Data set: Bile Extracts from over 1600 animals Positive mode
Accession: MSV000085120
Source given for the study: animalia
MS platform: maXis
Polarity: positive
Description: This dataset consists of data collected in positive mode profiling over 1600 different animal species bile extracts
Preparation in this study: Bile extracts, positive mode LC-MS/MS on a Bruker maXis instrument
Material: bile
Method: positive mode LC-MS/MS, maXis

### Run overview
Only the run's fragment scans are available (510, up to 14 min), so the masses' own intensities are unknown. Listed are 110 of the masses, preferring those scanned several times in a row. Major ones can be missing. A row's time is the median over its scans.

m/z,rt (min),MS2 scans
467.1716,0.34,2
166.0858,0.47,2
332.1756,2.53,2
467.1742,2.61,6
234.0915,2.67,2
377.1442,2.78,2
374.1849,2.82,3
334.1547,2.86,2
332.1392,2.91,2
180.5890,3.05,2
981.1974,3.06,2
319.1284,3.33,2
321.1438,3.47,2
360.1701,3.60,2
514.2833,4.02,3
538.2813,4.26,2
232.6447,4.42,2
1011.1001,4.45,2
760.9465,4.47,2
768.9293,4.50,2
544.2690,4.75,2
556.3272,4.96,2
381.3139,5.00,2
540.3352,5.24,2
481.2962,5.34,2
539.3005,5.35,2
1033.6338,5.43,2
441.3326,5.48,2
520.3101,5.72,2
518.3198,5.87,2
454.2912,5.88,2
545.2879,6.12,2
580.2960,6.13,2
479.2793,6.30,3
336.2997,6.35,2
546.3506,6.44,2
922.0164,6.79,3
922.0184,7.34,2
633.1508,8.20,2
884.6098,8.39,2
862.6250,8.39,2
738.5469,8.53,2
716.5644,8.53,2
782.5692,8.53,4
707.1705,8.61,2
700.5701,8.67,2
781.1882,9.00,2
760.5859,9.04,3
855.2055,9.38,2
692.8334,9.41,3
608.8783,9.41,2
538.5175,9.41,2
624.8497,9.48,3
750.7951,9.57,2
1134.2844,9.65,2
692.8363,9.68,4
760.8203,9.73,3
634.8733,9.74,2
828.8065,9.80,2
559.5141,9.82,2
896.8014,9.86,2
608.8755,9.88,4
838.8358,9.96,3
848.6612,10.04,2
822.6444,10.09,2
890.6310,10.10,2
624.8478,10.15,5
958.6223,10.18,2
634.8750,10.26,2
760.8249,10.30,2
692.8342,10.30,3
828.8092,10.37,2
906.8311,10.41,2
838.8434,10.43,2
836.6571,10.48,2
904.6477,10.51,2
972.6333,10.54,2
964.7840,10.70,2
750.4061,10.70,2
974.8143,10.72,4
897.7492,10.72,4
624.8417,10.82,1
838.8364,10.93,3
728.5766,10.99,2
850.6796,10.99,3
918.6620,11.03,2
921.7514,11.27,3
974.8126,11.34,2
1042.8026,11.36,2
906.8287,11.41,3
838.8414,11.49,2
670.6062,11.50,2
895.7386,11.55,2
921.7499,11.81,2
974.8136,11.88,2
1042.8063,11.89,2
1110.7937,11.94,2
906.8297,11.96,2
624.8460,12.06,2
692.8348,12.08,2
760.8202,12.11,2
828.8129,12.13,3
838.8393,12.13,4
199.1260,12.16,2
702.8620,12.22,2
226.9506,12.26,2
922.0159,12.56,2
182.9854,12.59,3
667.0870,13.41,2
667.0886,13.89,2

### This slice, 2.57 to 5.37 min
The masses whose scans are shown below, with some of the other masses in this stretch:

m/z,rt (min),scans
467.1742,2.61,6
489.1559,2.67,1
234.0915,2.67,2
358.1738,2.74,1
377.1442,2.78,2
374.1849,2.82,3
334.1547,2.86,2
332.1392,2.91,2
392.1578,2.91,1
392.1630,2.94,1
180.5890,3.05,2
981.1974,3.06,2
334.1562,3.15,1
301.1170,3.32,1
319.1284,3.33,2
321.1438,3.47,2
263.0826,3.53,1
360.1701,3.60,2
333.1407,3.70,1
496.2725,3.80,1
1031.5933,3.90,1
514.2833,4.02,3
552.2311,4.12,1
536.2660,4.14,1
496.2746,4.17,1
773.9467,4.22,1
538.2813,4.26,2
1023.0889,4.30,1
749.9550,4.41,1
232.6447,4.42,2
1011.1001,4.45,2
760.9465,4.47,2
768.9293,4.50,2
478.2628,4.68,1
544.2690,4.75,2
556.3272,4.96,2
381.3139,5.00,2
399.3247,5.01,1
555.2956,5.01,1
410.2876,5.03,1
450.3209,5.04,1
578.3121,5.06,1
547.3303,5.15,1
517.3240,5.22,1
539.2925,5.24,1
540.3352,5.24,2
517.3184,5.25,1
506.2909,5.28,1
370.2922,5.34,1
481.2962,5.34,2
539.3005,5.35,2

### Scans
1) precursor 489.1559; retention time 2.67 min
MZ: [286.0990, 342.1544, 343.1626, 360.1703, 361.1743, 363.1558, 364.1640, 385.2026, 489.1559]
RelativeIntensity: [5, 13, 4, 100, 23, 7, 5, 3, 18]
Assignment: C21H27FN4NaO5S+; most likely C21H27FN4O5S as [M+Na]+. No structure assigned. This ion alone may not settle the call.

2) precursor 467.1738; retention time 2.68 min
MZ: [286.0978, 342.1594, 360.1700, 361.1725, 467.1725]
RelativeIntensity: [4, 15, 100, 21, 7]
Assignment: Elutes with scan 1, and the two masses fit one molecule, C21H27FN4O5S, as [M+Na]+ there and [M+H]+ here. The ion is then C21H28FN4O5S+.
Possible structures for C21H27FN4O5S [M+H]+ (probability): CCN1CCN(c2cc3c(cc2F)c(=O)c(C(=O)NCCS(=O)(=O)O)cn3C2CC2)CC1 (in silico) (0.17); none of these (0.83)

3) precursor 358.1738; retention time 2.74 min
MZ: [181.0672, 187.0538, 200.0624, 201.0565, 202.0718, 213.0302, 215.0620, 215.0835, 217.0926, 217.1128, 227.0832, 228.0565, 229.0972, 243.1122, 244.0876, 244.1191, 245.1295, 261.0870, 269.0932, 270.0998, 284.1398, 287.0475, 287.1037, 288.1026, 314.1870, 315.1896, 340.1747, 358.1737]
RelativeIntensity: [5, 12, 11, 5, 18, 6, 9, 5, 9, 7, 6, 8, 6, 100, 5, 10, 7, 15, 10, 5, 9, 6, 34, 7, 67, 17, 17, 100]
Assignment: C19H24N3O4+; most likely C19H23N3O4 as [M+H]+. No structure assigned.
Possible structures for C19H23N3O4 [M+H]+ (probability): CCN1CCN(c2cc(O)c3c(=O)c(C(=O)O)cn(C4CC4)c3c2)CC1 (in silico) (0.13); CCN1CCN(c2cc3c(cc2O)c(=O)c(C(=O)O)cn3C2CC2)CC1 (0.04); COc1c(N2CCNC(C)C2)ccc2c(=O)c(C(=O)O)cn(C3CC3)c12 (0.03); none of these (0.80)
Peak assignments: 202.0718 C11H10N2O2+•; 215.0835 C17H11+; 227.0832 C18H11+; 229.0972 C13H13N2O2+ loss of C6H11NO2; 243.1122 C14H15N2O2+ loss of C5H9NO2; 244.1191 C14H16N2O2+•; 261.0870 C13H13N2O4+ loss of C6H11N; 270.0998 C18H12N3+; 358.1737 precursor

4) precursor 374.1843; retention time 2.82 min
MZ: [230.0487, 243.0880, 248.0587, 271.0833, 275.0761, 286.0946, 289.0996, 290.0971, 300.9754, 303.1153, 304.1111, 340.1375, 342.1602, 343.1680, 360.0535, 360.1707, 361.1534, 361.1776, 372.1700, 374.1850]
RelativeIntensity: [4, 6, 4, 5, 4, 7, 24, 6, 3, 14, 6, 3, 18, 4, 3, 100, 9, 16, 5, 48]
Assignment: Tentative composition C20H25FN3O3+.
Peak assignments: 342.1602 C19H21FN3O2+ loss of CH4O; 360.1707 C19H23FN3O3+ loss of CH2; 361.1776 C19H24FN3O3+•; 374.1850 precursor

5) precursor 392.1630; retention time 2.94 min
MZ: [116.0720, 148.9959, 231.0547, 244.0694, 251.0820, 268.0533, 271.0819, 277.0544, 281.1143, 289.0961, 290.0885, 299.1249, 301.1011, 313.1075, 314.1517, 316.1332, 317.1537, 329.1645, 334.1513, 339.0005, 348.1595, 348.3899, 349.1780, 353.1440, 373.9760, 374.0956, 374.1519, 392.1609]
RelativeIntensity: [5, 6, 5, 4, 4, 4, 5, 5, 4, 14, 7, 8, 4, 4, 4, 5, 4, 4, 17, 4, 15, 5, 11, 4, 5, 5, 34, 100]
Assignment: Precursor loses H2O to 374.1519, C3H9NO2 to 301.1011. No confident formula. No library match.

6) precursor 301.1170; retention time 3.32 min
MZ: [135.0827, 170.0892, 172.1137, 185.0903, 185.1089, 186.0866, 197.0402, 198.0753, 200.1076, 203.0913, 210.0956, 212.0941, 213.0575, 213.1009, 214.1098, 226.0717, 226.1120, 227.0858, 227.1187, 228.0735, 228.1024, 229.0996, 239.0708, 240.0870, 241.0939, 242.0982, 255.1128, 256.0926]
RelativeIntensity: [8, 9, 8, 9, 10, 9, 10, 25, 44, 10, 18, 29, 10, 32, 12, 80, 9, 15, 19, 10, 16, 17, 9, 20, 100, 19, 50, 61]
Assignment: Composition C16H17N2O4+; not identified further. A better scan would help confirm this.

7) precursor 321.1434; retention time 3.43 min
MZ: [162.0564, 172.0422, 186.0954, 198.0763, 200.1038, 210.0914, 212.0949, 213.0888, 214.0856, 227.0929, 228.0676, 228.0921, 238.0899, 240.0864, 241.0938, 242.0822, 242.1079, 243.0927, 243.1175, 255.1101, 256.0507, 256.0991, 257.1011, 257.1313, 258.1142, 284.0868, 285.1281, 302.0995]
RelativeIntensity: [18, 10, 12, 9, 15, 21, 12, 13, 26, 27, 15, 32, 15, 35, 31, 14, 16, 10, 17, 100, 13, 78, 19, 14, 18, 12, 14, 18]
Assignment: Tentative composition C16H21N2O5+.

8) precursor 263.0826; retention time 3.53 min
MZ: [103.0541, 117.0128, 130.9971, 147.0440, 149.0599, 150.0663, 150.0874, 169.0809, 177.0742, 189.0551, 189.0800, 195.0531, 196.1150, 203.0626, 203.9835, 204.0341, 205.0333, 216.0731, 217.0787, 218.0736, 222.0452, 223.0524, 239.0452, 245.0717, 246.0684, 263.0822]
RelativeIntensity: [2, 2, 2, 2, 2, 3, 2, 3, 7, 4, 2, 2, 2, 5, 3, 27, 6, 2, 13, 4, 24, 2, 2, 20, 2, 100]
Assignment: Tentative composition C13H12FN2O3+. A better scan would help confirm this.

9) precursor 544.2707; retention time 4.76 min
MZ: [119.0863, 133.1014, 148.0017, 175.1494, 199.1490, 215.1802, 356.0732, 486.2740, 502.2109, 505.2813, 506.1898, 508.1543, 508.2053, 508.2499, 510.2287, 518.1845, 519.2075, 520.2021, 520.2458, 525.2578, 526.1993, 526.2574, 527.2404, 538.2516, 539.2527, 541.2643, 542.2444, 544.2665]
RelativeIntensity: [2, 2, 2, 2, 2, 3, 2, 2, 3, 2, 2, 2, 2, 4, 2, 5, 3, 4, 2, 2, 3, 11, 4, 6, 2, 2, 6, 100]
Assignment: Precursor loses H2O to 526.2574, 2 H2O to 508.2499. Small ions: 133.1014 C10H13+. No confident formula. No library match.

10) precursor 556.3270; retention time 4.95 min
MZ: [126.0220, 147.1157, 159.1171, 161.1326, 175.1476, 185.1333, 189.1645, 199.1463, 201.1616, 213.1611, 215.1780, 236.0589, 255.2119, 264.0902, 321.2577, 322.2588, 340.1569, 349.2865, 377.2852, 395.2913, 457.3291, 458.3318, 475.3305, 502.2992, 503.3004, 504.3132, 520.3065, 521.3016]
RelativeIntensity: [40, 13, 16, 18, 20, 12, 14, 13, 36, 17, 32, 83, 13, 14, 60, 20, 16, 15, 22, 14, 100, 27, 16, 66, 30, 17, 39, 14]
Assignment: C29H50NO7S+; most likely C29H49NO7S as [M+H]+. No structure assigned.
Possible structures for C29H49NO7S [M+H]+ (probability): CC(C(=O)CCC(C)C1CCC2C3C(O)CC4CC(O)CCC4(C)C3CCC12C)C(=O)NCCS(=O)(=O)O (in silico) (0.13); none of these (0.87)
Peak assignments: 126.0220 C2H8NO3S+; 147.1157 C11H15+; 159.1171 C12H15+; 161.1326 C12H17+; 175.1476 C13H19+; 199.1463 C15H19+; 201.1616 C15H21+; 213.1611 C16H21+; 215.1780 C16H23+; 236.0589 C8H14NO5S+; 255.2119 C16H31S+; 264.0902 C10H18NO5S+; 321.2577 C21H37S+; 340.1569 C17H26NO4S+; 349.2865 C26H37+; 395.2913 C27H39O2+; 502.2992 C29H44NO4S+ loss of 3 H2O; 520.3065 C29H46NO5S+ loss of 2 H2O

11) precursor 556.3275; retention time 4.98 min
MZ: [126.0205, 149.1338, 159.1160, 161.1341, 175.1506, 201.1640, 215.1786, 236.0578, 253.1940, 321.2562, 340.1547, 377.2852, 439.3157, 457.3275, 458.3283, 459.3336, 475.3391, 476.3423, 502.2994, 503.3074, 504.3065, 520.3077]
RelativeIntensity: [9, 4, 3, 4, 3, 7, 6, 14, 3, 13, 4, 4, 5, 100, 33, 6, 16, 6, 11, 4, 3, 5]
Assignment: Tentative composition C29H50NO7S+. A better scan would help confirm this.
Peak assignments: 126.0205 C2H8NO3S+; 201.1640 C15H21+; 215.1786 C16H23+; 236.0578 C8H14NO5S+; 457.3275 C29H45O4+; 475.3391 C29H47O5+ loss of H3NO2S; 502.2994 C29H44NO4S+ loss of 3 H2O; 520.3077 C29H46NO5S+ loss of 2 H2O

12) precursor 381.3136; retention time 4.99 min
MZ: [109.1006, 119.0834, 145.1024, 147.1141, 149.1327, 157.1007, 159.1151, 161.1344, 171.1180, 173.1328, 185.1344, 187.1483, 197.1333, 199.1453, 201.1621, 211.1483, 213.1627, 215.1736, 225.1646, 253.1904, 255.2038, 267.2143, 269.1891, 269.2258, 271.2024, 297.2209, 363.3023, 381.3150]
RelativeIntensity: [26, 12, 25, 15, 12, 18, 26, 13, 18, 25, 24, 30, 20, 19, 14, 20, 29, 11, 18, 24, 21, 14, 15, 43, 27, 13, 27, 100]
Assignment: Tentative composition C27H41O+. A better scan would help confirm this.

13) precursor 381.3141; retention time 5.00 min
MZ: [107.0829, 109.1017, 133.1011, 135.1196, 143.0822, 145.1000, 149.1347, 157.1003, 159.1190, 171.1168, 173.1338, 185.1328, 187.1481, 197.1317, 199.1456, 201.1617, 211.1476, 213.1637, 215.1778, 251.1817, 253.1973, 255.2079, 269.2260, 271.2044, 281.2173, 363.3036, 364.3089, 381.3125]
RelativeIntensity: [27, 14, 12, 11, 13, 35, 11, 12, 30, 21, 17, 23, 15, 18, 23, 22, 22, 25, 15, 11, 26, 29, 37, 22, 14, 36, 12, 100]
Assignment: Tentative composition C27H41O+. Class: Steroids and steroid derivatives.
Possible structures for C27H40O [M+H]+ (probability): CC(C)C(=O)C=CC(C)C1CCC2C3=CC=C4CCCCC4(C)C3CCC21C (0.07); C=C(C)CC=CC(C)C1CCC2C3=CC=C4CC(O)CCC4(C)C3CCC21C (0.07); CC(C)=CC=CC(C)C1CCC2C3=CC=C4CCCC(O)C4(C)C3CCC21C (0.06); CC(C)=CC=CC(C)C1CCC2C3=CC=C4CC(O)CCC4(C)C3CCC21C (0.04); none of these (0.76)
Peak assignments: 109.1017 C8H13+; 133.1011 C10H13+; 145.1000 C11H13+; 157.1003 C12H13+; 171.1168 C13H15+; 185.1328 C14H17+ loss of C13H24O; 187.1481 C14H19+ loss of C13H22O; 197.1317 C15H17+ loss of C12H24O; 199.1456 C15H19+ loss of C12H22O; 201.1617 C15H21+ loss of C12H20O; 211.1476 C16H19+ loss of C11H22O; 213.1637 C16H21+ loss of C11H20O; 215.1778 C16H23+ loss of C11H18O; 255.2079 C19H27+ loss of C8H14O; 269.2260 C20H29+ loss of C7H12O; 271.2044 C19H27O+ loss of C8H14; 363.3036 C27H39+ loss of H2O; 381.3125 precursor

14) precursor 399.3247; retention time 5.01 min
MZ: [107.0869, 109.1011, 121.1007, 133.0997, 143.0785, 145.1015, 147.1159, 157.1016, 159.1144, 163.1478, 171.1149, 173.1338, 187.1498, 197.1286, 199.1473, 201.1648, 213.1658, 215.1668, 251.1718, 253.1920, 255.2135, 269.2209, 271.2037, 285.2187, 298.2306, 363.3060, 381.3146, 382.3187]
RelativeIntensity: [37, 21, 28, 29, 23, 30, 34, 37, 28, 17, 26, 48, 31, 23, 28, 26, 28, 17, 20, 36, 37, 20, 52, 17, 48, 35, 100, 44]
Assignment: Composition C27H43O2+; not identified further.

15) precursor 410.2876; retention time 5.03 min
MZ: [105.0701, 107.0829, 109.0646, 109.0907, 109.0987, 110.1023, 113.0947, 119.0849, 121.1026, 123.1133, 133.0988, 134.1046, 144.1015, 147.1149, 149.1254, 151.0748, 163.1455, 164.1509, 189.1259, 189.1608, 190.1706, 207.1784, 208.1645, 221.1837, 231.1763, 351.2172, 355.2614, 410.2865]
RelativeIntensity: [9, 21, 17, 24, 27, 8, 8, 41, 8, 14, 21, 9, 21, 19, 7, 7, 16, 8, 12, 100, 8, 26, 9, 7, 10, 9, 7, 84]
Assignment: Tentative composition C23H40NO5+. Some main peaks are unassigned, so the spectrum may be mixed.

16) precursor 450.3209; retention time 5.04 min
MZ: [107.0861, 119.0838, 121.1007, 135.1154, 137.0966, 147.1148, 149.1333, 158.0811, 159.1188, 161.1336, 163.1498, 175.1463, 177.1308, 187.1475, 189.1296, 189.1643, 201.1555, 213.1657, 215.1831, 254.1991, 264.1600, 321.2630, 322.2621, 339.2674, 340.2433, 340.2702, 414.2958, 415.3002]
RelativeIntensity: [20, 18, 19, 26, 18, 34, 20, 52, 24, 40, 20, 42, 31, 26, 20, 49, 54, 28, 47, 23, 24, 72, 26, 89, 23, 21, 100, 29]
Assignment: Composition C26H44NO5+; not identified further. A better scan would help confirm this.

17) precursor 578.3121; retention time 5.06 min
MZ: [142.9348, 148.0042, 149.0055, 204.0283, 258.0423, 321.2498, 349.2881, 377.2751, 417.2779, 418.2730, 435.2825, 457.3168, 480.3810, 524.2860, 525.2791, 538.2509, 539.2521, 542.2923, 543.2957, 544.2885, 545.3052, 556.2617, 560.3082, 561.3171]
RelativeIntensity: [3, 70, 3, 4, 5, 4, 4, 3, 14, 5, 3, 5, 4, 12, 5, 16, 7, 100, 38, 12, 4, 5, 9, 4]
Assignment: Composition C29H49NNaO7S+; not identified further. A better scan would help confirm this.

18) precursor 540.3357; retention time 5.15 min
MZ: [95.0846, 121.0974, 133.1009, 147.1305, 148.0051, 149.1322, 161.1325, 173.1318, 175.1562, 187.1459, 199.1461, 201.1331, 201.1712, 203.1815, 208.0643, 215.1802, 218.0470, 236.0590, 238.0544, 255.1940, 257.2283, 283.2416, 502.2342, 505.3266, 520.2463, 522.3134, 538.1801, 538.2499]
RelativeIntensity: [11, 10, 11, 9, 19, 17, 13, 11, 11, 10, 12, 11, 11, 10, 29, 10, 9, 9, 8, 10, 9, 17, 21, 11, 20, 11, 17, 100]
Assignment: Composition C29H50NO6S+; not identified further. A better scan would help confirm this.

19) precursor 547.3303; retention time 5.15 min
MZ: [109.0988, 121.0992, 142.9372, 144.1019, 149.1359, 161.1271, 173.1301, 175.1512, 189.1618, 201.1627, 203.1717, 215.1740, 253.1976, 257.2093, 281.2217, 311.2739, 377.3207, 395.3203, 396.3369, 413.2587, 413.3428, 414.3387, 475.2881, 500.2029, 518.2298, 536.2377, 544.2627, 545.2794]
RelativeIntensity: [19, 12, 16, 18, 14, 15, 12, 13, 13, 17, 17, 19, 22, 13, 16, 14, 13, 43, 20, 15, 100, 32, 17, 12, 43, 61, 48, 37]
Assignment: Composition C28H51O8S+; not identified further. A better scan would help confirm this. Some main peaks are unassigned, so the spectrum may be mixed.

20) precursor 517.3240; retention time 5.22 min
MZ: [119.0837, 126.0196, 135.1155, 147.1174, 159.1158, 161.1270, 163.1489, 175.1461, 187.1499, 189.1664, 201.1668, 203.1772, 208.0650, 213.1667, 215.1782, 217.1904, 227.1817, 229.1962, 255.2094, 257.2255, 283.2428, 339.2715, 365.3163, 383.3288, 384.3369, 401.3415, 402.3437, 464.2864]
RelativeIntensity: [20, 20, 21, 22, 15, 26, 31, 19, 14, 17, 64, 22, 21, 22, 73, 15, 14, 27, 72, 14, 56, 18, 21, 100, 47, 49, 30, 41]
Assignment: Small ions: 159.1158 C12H15+. No confident formula. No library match.

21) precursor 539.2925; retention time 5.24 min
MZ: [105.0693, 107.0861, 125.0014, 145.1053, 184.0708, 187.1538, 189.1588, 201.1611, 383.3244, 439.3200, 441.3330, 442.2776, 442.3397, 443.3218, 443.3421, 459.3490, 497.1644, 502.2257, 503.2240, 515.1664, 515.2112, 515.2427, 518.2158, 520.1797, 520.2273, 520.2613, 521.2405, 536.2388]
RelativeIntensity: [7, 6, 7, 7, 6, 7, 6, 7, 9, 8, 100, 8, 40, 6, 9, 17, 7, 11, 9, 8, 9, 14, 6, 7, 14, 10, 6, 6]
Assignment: Small ions: 107.0861 C8H11+, 105.0693 C8H9+. No confident formula. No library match.

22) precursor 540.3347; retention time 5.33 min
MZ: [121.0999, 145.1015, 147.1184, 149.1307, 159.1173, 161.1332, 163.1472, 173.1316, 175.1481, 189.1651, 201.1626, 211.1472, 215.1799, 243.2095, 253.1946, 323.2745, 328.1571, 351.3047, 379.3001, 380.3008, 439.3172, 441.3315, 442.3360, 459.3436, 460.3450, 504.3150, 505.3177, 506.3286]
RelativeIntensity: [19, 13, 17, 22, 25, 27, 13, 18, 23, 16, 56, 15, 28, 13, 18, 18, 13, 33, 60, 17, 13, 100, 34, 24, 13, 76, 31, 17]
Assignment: Composition C29H50NO6S+; not identified further. Class: Steroids and steroid derivatives. A better scan would help confirm this.
Peak assignments: 121.0999 C9H13+; 145.1015 C11H13+; 147.1184 C8H19S+; 149.1307 C11H17+; 163.1472 C12H19+; 173.1316 C13H17+; 175.1481 C13H19+; 189.1651 C11H25S+; 201.1626 C15H21+; 211.1472 C16H19+; 215.1799 C16H23+; 243.2095 C18H27+; 253.1946 C19H25+; 323.2745 C21H39S+; 328.1571 C16H26NO4S+; 439.3172 C29H43O3+; 441.3315 C29H45O3+; 459.3436 C29H47O4+ loss of H3NO2S; 504.3150 C29H46NO4S+ loss of 2 H2O

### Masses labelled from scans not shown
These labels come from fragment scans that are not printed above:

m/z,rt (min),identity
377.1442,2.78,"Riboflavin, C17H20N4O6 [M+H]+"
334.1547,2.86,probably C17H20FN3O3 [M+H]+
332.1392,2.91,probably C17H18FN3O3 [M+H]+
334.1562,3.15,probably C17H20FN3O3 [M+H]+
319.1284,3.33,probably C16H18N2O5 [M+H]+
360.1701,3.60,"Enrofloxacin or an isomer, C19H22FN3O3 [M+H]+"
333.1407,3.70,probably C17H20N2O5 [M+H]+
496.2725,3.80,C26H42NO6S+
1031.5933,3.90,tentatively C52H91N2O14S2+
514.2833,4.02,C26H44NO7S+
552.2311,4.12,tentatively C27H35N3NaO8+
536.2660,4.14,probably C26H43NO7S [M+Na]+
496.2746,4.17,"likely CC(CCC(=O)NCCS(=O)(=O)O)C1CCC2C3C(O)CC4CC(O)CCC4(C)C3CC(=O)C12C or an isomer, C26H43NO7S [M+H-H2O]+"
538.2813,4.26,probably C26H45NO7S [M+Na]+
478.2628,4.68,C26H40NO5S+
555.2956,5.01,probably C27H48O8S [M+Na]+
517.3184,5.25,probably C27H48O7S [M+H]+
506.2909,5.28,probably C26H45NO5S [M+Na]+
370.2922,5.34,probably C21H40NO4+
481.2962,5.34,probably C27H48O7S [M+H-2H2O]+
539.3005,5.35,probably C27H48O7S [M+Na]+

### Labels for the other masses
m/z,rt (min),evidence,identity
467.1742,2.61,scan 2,probably C21H27FN4O5S [M+H]+
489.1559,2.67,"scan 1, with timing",probably [M+Na]+ of the molecule that gives 467.1742 (C21H27FN4O5S)
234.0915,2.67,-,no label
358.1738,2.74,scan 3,probably C19H23N3O4 [M+H]+
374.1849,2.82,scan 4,tentatively C20H25FN3O3+
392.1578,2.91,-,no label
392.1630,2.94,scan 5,no label
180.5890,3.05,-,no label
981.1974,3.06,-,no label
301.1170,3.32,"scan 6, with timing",probably [M+H-H2O]+ of the molecule that gives 319.1284 (C16H18N2O5)
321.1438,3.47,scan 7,tentatively C16H21N2O5+
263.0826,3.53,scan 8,tentatively C13H12FN2O3+
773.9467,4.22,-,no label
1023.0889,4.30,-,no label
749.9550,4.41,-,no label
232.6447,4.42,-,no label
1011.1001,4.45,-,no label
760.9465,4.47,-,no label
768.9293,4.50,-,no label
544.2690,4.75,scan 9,no label
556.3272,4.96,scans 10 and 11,probably C29H49NO7S [M+H]+
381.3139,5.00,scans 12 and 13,tentatively C27H41O+
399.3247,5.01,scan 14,probably C27H43O2+
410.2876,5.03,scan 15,tentatively C23H40NO5+ (the spectrum may be mixed)
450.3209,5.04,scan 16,probably C26H44NO5+
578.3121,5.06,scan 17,probably C29H49NNaO7S+
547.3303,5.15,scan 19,probably C28H51O8S+ (the spectrum may be mixed)
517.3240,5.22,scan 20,no label
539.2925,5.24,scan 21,no label
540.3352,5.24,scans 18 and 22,probably C29H50NO6S+

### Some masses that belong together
- At 2.61 min, 2 masses probably come from one molecule, C21H27FN4O5S: 467.1742 [M+H]+ and 489.1559 [M+Na]+.
- At 3.33 min, 2 masses probably come from one molecule, C16H18N2O5: 319.1284 [M+H]+ and 301.1170 [M+H-H2O]+.